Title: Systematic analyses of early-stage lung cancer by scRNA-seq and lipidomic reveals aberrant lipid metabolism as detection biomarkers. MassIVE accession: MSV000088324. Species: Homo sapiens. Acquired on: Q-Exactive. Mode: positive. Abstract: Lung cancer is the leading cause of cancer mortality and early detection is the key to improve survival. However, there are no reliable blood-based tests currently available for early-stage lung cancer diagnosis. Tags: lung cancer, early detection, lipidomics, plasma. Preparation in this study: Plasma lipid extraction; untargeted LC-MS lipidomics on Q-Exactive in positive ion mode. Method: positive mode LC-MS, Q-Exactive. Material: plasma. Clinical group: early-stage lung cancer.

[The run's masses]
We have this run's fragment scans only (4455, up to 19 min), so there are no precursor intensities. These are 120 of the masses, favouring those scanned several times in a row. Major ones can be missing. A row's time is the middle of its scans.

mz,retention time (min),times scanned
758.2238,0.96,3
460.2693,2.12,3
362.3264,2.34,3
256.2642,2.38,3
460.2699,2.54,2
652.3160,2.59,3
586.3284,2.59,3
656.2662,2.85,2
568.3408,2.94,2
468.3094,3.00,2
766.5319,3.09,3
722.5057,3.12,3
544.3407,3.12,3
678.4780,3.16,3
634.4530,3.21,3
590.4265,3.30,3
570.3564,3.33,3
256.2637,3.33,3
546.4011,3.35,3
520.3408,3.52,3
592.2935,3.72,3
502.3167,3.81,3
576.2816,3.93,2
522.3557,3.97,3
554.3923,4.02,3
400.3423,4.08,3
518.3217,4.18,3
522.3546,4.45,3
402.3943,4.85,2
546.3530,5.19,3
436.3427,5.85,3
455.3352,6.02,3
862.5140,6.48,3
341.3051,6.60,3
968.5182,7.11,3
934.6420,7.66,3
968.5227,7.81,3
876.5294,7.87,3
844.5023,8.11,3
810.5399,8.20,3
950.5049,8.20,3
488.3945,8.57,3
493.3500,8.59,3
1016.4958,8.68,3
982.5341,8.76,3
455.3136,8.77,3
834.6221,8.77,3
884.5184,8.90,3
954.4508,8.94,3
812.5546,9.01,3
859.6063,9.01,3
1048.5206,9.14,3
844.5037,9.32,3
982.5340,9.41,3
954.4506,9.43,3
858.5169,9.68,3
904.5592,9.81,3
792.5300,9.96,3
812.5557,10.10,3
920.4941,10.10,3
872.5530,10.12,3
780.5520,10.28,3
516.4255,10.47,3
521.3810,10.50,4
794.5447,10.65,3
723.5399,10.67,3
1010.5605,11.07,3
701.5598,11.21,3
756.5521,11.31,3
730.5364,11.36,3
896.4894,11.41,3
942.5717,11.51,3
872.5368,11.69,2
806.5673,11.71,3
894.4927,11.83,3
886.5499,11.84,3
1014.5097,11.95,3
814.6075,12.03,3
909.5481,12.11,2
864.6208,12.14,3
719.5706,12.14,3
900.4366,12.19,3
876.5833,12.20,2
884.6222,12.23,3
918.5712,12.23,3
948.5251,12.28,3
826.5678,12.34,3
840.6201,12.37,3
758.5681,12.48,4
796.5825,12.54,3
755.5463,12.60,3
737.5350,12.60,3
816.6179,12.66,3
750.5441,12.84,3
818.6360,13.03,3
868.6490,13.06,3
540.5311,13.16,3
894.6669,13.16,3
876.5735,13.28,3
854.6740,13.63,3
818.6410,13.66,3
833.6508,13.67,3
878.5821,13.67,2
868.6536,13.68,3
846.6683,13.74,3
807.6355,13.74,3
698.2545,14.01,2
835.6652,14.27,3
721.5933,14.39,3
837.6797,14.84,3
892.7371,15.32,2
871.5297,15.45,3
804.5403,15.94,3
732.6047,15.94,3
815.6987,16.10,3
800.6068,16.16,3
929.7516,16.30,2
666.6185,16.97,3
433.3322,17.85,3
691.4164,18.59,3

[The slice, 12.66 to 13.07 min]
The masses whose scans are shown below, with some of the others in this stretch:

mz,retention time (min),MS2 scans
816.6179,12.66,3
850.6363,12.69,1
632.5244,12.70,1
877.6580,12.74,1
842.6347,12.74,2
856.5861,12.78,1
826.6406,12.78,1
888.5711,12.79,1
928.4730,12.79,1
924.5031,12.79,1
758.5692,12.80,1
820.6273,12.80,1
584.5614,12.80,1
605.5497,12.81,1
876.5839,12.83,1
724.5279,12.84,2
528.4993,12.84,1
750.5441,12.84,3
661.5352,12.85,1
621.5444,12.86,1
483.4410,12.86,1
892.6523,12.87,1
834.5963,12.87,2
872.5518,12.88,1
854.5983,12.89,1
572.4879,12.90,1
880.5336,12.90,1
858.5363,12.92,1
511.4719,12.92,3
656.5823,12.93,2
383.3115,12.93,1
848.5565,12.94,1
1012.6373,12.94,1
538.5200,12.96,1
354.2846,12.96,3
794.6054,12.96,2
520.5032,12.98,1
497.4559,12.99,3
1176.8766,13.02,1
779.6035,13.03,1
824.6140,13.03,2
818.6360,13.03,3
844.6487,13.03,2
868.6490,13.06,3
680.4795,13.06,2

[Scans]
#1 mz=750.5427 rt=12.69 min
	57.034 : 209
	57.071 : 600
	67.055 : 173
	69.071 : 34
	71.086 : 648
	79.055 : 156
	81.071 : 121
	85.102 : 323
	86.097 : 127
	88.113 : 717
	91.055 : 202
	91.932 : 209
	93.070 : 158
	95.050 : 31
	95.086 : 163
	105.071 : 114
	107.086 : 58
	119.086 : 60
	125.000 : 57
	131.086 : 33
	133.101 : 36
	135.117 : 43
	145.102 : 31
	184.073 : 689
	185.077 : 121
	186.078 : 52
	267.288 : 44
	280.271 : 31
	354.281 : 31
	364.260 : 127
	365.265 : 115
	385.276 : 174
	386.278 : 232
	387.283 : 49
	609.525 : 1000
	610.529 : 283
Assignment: Precursor ion composition C43H77NO7P+; no structure assigned.
Peak formulas, by exact mass: 364.260 C18H39NO4P+ | 184.073 C5H15NO4P+ | 135.117 C10H15+ | 125.000 C2H6O4P+ | 119.086 C9H11+ | 107.086 C8H11+ | 105.071 C8H9+ | 95.086 C7H11+ | 93.070 C7H9+ | 91.055 C7H7+ | 88.113 C5H14N+ | 86.097 C5H12N+ | 85.102 C6H13+ | 81.071 C6H9+ | 79.055 C6H7+ | 71.086 C5H11+ | 67.055 C5H7+ | 57.071 C4H9+ | 57.034 C3H5O+

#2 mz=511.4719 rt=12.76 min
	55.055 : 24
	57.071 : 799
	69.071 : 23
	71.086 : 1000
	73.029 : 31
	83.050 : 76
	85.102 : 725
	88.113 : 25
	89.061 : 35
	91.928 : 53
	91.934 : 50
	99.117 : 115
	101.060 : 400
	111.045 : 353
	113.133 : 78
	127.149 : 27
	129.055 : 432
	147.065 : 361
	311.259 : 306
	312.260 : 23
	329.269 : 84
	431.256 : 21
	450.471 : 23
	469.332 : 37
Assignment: Ion formula C32H63O4+; adduct and structure open. Confidence 0.99. Likely class: Fatty Acyls.
Peak formulas, by exact mass: 329.269 C19H37O4+ | 311.259 C19H35O3+ | 147.065 C6H11O4+ | 129.055 C6H9O3+ | 113.133 C8H17+ | 111.045 C6H7O2+ | 101.060 C5H9O2+ | 99.117 C7H15+ | 85.102 C6H13+ | 83.050 C5H7O+ | 71.086 C5H11+ | 57.071 C4H9+

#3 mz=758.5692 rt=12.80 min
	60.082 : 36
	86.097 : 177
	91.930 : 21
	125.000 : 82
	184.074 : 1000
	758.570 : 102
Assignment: PC 34:2, C42H80NO8P, [M+H]+; phosphatidylcholine by its class-specific fragments.
Peak formulas, by exact mass: 758.570 C42H81NO8P+ (precursor) | 184.074 C5H15NO4P+ | 125.000 C2H6O4P+ | 86.097 C5H12N+

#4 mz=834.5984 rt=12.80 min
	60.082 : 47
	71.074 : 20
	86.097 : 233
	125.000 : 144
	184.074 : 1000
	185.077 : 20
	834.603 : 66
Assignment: PC 40:6, C48H84NO8P, [M+H]+; phosphatidylcholine by its class-specific fragments.
Peak formulas, by exact mass: 834.603 C48H85NO8P+ (precursor) | 184.074 C5H15NO4P+ | 125.000 C2H6O4P+ | 86.097 C5H12N+ | 60.082 C3H10N+

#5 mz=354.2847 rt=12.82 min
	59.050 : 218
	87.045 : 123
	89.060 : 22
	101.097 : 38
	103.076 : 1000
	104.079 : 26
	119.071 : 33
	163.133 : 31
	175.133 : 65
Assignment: Likely formula C17H36O6 ([M+NH4]+, ion C17H40NO6+). Confidence 0.95. Likely class: Organooxygen compounds.
Chance of each structure for C17H36O6 [M+NH4]+: 0.42 CCCCOCCOCCOCOCCOCCOCCCC | 0.58 something else
Peak formulas, by exact mass: 175.133 C9H19O3+ | 103.076 C5H11O2+ | 87.045 C4H7O2+ | 59.050 C3H7O+

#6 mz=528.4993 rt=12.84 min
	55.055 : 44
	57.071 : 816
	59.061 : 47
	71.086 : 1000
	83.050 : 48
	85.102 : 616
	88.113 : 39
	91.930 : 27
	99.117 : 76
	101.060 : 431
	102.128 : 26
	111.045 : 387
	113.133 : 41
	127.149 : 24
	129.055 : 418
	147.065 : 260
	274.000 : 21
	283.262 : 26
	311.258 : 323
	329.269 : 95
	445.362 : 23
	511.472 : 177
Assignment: Likely formula C32H62O4 ([M+NH4]+, ion C32H66NO4+). Confidence 0.99. Likely class: Fatty Acyls.
Chance of each structure for C32H62O4 [M+NH4]+: 0.23 bis(11-methyldodecyl) hexanedioate, CC(C)CCCCCCCCCCOC(=O)CCCCC(=O)OCCCCCCCCCCC(C)C | 0.06 ditridecyl hexanedioate, CCCCCCCCCCCCCOC(=O)CCCCC(=O)OCCCCCCCCCCCCC | 0.05 bis(3-butylnonyl) hexanedioate, CCCCCCC(CCCC)CCOC(=O)CCCCC(=O)OCCC(CCCC)CCCCCC | 0.66 something else
Peak formulas, by exact mass: 511.472 C32H63O4+ | 329.269 C19H37O4+ | 147.065 C6H11O4+ | 129.055 C6H9O3+ | 113.133 C8H17+ | 111.045 C6H7O2+ | 101.060 C5H9O2+ | 99.117 C7H15+ | 85.102 C6H13+ | 83.050 C5H7O+ | 71.086 C5H11+ | 57.071 C4H9+ | 55.055 C4H7+

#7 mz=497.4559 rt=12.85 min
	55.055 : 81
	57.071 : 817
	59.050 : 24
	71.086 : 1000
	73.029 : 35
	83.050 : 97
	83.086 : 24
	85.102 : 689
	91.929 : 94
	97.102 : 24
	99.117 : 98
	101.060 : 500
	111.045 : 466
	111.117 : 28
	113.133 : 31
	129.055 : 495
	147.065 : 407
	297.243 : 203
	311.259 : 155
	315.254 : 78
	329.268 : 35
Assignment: Ion formula C31H61O4+; adduct and structure open. Confidence 0.99. Likely class: Fatty Acyls.
Peak formulas, by exact mass: 315.254 C18H35O4+ | 311.259 C19H35O3+ | 297.243 C18H33O3+ | 147.065 C6H11O4+ | 129.055 C6H9O3+ | 111.045 C6H7O2+ | 101.060 C5H9O2+ | 99.117 C7H15+ | 85.102 C6H13+ | 83.050 C5H7O+ | 71.086 C5H11+ | 57.071 C4H9+ | 55.055 C4H7+

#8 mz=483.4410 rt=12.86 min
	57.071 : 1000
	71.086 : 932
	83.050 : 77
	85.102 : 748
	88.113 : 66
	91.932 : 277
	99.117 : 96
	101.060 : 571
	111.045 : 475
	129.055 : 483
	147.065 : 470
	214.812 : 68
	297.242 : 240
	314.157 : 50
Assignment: Likely formula C30H58O4 ([M+H]+, ion C30H59O4+). Confidence 0.98. Likely class: Fatty Acyls.
Chance of each structure for C30H58O4 [M+H]+: 0.24 bis(10-methylundecyl) hexanedioate, CC(C)CCCCCCCCCOC(=O)CCCCC(=O)OCCCCCCCCCC(C)C | 0.09 didodecyl hexanedioate, CCCCCCCCCCCCOC(=O)CCCCC(=O)OCCCCCCCCCCCC | 0.05 bis(2-ethyldecyl) hexanedioate, CCCCCCCCC(CC)COC(=O)CCCCC(=O)OCC(CC)CCCCCCCC | 0.04 bis(2-butyloctyl) hexanedioate, CCCCCCC(CCCC)COC(=O)CCCCC(=O)OCC(CCCC)CCCCCC | 0.58 something else
Peak formulas, by exact mass: 297.242 C18H33O3+ | 147.065 C6H11O4+ | 129.055 C6H9O3+ | 111.045 C6H7O2+ | 101.060 C5H9O2+ | 99.117 C7H15+ | 85.102 C6H13+ | 83.050 C5H7O+ | 71.086 C5H11+ | 57.071 C4H9+

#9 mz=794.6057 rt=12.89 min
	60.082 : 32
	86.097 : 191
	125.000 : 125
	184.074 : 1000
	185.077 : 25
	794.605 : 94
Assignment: Lipid: PC O-38:5 (C46H84NO7P, [M+H]+).
Peak formulas, by exact mass: 794.605 C46H85NO7P+ (precursor) | 184.074 C5H15NO4P+ | 125.000 C2H6O4P+ | 86.097 C5H12N+

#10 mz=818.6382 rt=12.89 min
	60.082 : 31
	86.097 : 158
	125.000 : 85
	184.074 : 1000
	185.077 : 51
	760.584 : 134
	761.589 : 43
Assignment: Ion formula C47H90NNaO6P+; adduct and structure open. Another ion of the same compound would help confirm this. Confidence 0.93.
Peak formulas, by exact mass: 86.097 C5H12N+

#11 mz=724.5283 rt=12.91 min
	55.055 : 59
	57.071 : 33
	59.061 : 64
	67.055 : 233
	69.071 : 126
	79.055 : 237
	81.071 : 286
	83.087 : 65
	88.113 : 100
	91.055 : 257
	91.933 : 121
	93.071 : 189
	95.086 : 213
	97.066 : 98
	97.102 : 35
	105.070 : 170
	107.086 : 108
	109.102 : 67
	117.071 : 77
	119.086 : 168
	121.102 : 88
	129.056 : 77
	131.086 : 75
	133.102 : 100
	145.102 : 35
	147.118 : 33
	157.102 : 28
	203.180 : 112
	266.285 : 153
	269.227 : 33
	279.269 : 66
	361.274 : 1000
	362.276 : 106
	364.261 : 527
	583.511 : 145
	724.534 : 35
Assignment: [M+H]+ of PE O-36:5, C41H74NO7P. Confidence 0.98.
Peak formulas, by exact mass: 724.534 C41H75NO7P+ (precursor) | 583.511 C39H67O3+ | 364.261 C18H39NO4P+ | 361.274 C23H37O3+ | 279.269 C19H35O+ | 266.285 C18H36N+ | 203.180 C15H23+ | 133.102 C10H13+ | 131.086 C10H11+ | 129.056 C6H9O3+ | 121.102 C9H13+ | 119.086 C9H11+ | 117.071 C9H9+ | 109.102 C8H13+ | 107.086 C8H11+ | 105.070 C8H9+ | 97.066 C6H9O+ | 95.086 C7H11+ | 93.071 C7H9+ | 91.055 C7H7+ | 88.113 C5H14N+ | 83.087 C6H11+ | 81.071 C6H9+ | 79.055 C6H7+ | 69.071 C5H9+ | 67.055 C5H7+ | 55.055 C4H7+

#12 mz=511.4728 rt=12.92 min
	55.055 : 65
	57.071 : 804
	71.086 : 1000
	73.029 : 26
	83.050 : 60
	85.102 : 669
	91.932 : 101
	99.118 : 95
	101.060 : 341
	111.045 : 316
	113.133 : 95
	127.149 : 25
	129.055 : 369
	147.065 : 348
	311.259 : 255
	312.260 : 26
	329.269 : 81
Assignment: Ion formula C32H63O4+; adduct and structure open. Confidence 0.99. Likely class: Fatty Acyls.
Peak formulas, by exact mass: 329.269 C19H37O4+ | 311.259 C19H35O3+ | 147.065 C6H11O4+ | 129.055 C6H9O3+ | 113.133 C8H17+ | 111.045 C6H7O2+ | 101.060 C5H9O2+ | 99.118 C7H15+ | 85.102 C6H13+ | 83.050 C5H7O+ | 71.086 C5H11+ | 57.071 C4H9+ | 55.055 C4H7+

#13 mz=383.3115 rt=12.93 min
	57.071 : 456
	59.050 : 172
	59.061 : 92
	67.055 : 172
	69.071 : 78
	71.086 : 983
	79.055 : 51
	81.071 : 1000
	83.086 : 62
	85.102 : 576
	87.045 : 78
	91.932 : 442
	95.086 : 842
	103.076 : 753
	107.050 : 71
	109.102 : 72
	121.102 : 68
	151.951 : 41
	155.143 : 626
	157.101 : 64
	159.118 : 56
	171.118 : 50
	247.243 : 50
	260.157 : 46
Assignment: Best ion formula, uncertain: C23H43O4+.
Peak formulas, by exact mass: 247.243 C18H31+ | 171.118 C13H15+ | 159.118 C12H15+ | 157.101 C12H13+ | 155.143 C10H19O+ | 121.102 C9H13+ | 109.102 C8H13+ | 107.050 C7H7O+ | 103.076 C5H11O2+ | 95.086 C7H11+ | 87.045 C4H7O2+ | 85.102 C6H13+ | 83.086 C6H11+ | 81.071 C6H9+ | 79.055 C6H7+ | 71.086 C5H11+ | 69.071 C5H9+ | 67.055 C5H7+ | 59.050 C3H7O+ | 57.071 C4H9+

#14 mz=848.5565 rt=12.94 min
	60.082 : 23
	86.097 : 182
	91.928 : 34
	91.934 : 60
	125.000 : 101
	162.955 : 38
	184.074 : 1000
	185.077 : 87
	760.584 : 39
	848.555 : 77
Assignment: Likely the lipid PC 38:4 (C46H84NO8P, [M+K]+). Another ion of the same compound would help confirm this. Confidence 0.79.
Peak formulas, by exact mass: 848.555 C46H84KNO8P+ (precursor) | 86.097 C5H12N+

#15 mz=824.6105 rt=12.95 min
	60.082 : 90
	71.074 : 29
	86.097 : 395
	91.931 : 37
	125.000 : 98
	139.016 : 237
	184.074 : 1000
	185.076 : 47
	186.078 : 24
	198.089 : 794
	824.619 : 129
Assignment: Likely formula C47H86NO8P ([M+H]+, ion C47H87NO8P+). Confidence 0.94. Likely class: Glycerophospholipids.
Peak formulas, by exact mass: 824.619 C47H87NO8P+ (precursor) | 198.089 C6H17NO4P+ | 184.074 C5H15NO4P+ | 139.016 C3H8O4P+ | 125.000 C2H6O4P+ | 86.097 C5H12N+ | 60.082 C3H10N+

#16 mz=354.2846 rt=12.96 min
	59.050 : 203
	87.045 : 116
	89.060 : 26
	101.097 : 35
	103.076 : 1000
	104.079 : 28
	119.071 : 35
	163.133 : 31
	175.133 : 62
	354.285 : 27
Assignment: Likely formula C17H36O6 ([M+NH4]+, ion C17H40NO6+). Confidence 0.95. Likely class: Organooxygen compounds.
Chance of each structure for C17H36O6 [M+NH4]+: 0.42 CCCCOCCOCCOCOCCOCCOCCCC | 0.58 something else
Peak formulas, by exact mass: 354.285 C17H40NO6+ (precursor) | 175.133 C9H19O3+ | 103.076 C5H11O2+ | 87.045 C4H7O2+ | 59.050 C3H7O+

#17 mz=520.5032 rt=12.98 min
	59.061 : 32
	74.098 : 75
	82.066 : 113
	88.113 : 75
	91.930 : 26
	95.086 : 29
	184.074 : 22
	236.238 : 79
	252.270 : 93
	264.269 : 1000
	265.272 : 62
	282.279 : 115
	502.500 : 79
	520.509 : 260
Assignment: Likely the lipid Cer 34:1;O2 (C34H67NO3, [M+H-H2O]+). Confidence 0.76.
Peak formulas, by exact mass: 520.509 C34H66NO2+ (precursor) | 502.500 C34H64NO+ | 282.279 C18H36NO+ | 264.269 C18H34N+ | 252.270 C17H34N+ | 236.238 C16H30N+ | 88.113 C5H14N+ | 82.066 C5H8N+ | 74.098 C4H12N+

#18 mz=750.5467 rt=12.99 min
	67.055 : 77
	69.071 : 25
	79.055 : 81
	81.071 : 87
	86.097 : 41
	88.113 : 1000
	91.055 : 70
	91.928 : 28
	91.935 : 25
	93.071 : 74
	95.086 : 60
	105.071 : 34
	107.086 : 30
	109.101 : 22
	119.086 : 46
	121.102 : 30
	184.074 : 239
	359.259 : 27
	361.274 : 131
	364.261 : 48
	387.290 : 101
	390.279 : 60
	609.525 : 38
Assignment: Ion formula C43H77NO7P+; adduct and structure open. Confidence 0.91. Likely class: Glycerophospholipids.
Peak formulas, by exact mass: 387.290 C25H39O3+ | 364.261 C18H39NO4P+ | 361.274 C23H37O3+ | 184.074 C5H15NO4P+ | 119.086 C9H11+ | 95.086 C7H11+ | 93.071 C7H9+ | 91.055 C7H7+ | 88.113 C5H14N+ | 86.097 C5H12N+ | 81.071 C6H9+ | 79.055 C6H7+ | 67.055 C5H7+

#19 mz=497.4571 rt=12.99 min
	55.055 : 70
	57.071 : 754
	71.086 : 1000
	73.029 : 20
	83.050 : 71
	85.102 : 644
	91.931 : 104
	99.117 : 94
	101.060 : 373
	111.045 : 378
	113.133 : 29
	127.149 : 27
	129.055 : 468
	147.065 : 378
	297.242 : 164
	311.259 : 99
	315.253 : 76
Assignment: Ion formula C31H61O4+; adduct and structure open. Confidence 0.99. Likely class: Fatty Acyls.
Peak formulas, by exact mass: 315.253 C18H35O4+ | 311.259 C19H35O3+ | 297.242 C18H33O3+ | 147.065 C6H11O4+ | 129.055 C6H9O3+ | 111.045 C6H7O2+ | 101.060 C5H9O2+ | 99.117 C7H15+ | 85.102 C6H13+ | 83.050 C5H7O+ | 71.086 C5H11+ | 57.071 C4H9+ | 55.055 C4H7+

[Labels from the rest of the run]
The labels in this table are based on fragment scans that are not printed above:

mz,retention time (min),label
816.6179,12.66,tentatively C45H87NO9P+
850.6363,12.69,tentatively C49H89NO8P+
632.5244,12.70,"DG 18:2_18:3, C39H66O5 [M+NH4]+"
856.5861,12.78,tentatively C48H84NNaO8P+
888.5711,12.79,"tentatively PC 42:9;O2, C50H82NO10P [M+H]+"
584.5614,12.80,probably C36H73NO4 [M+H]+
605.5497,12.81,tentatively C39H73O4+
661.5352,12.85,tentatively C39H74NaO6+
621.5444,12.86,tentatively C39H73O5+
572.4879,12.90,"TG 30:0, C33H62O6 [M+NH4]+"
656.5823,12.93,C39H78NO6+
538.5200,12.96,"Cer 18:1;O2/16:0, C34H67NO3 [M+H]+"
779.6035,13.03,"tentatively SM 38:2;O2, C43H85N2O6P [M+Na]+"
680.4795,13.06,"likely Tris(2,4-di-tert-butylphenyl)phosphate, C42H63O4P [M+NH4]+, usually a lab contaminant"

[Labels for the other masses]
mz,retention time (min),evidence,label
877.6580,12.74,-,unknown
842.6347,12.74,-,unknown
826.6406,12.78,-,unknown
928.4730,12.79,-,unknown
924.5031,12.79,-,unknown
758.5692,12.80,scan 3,"PC 34:2, C42H80NO8P [M+H]+"
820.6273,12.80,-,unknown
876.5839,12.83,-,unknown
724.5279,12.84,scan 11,"PE O-36:5, C41H74NO7P [M+H]+"
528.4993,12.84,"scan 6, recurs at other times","probably C32H62O4 [M+NH4]+ (perhaps background, or a peak's tail)"
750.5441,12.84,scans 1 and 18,C43H77NO7P+
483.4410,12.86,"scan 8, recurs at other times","probably C30H58O4 [M+H]+ (perhaps background, or a peak's tail)"
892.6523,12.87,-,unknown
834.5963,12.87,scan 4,"PC 40:6, C48H84NO8P [M+H]+"
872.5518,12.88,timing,probably [M+K]+ of the molecule that gives 834.5963 (PC 40:6)
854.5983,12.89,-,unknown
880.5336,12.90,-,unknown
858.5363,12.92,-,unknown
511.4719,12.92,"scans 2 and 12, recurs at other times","C32H63O4+ (perhaps background, or a peak's tail)"
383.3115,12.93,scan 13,tentatively C23H43O4+
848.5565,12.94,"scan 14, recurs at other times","likely PC 38:4, C46H84NO8P [M+K]+ (perhaps background, or a peak's tail)"
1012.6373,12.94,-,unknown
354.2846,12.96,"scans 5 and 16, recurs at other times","probably C17H36O6 [M+NH4]+ (perhaps background, or a peak's tail)"
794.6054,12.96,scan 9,"PC O-38:5, C46H84NO7P [M+H]+"
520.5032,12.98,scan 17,"likely Cer 34:1;O2, C34H67NO3 [M+H-H2O]+"
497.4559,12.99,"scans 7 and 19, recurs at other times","C31H61O4+ (perhaps background, or a peak's tail)"
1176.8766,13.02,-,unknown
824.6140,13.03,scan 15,probably C47H86NO8P [M+H]+
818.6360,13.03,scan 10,probably C47H90NNaO6P+
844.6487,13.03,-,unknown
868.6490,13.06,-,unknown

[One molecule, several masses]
- At 12.87 min, 2 masses probably come from one molecule, PC 40:6 (C48H84NO8P): 834.5963 [M+H]+ and 872.5518 [M+K]+.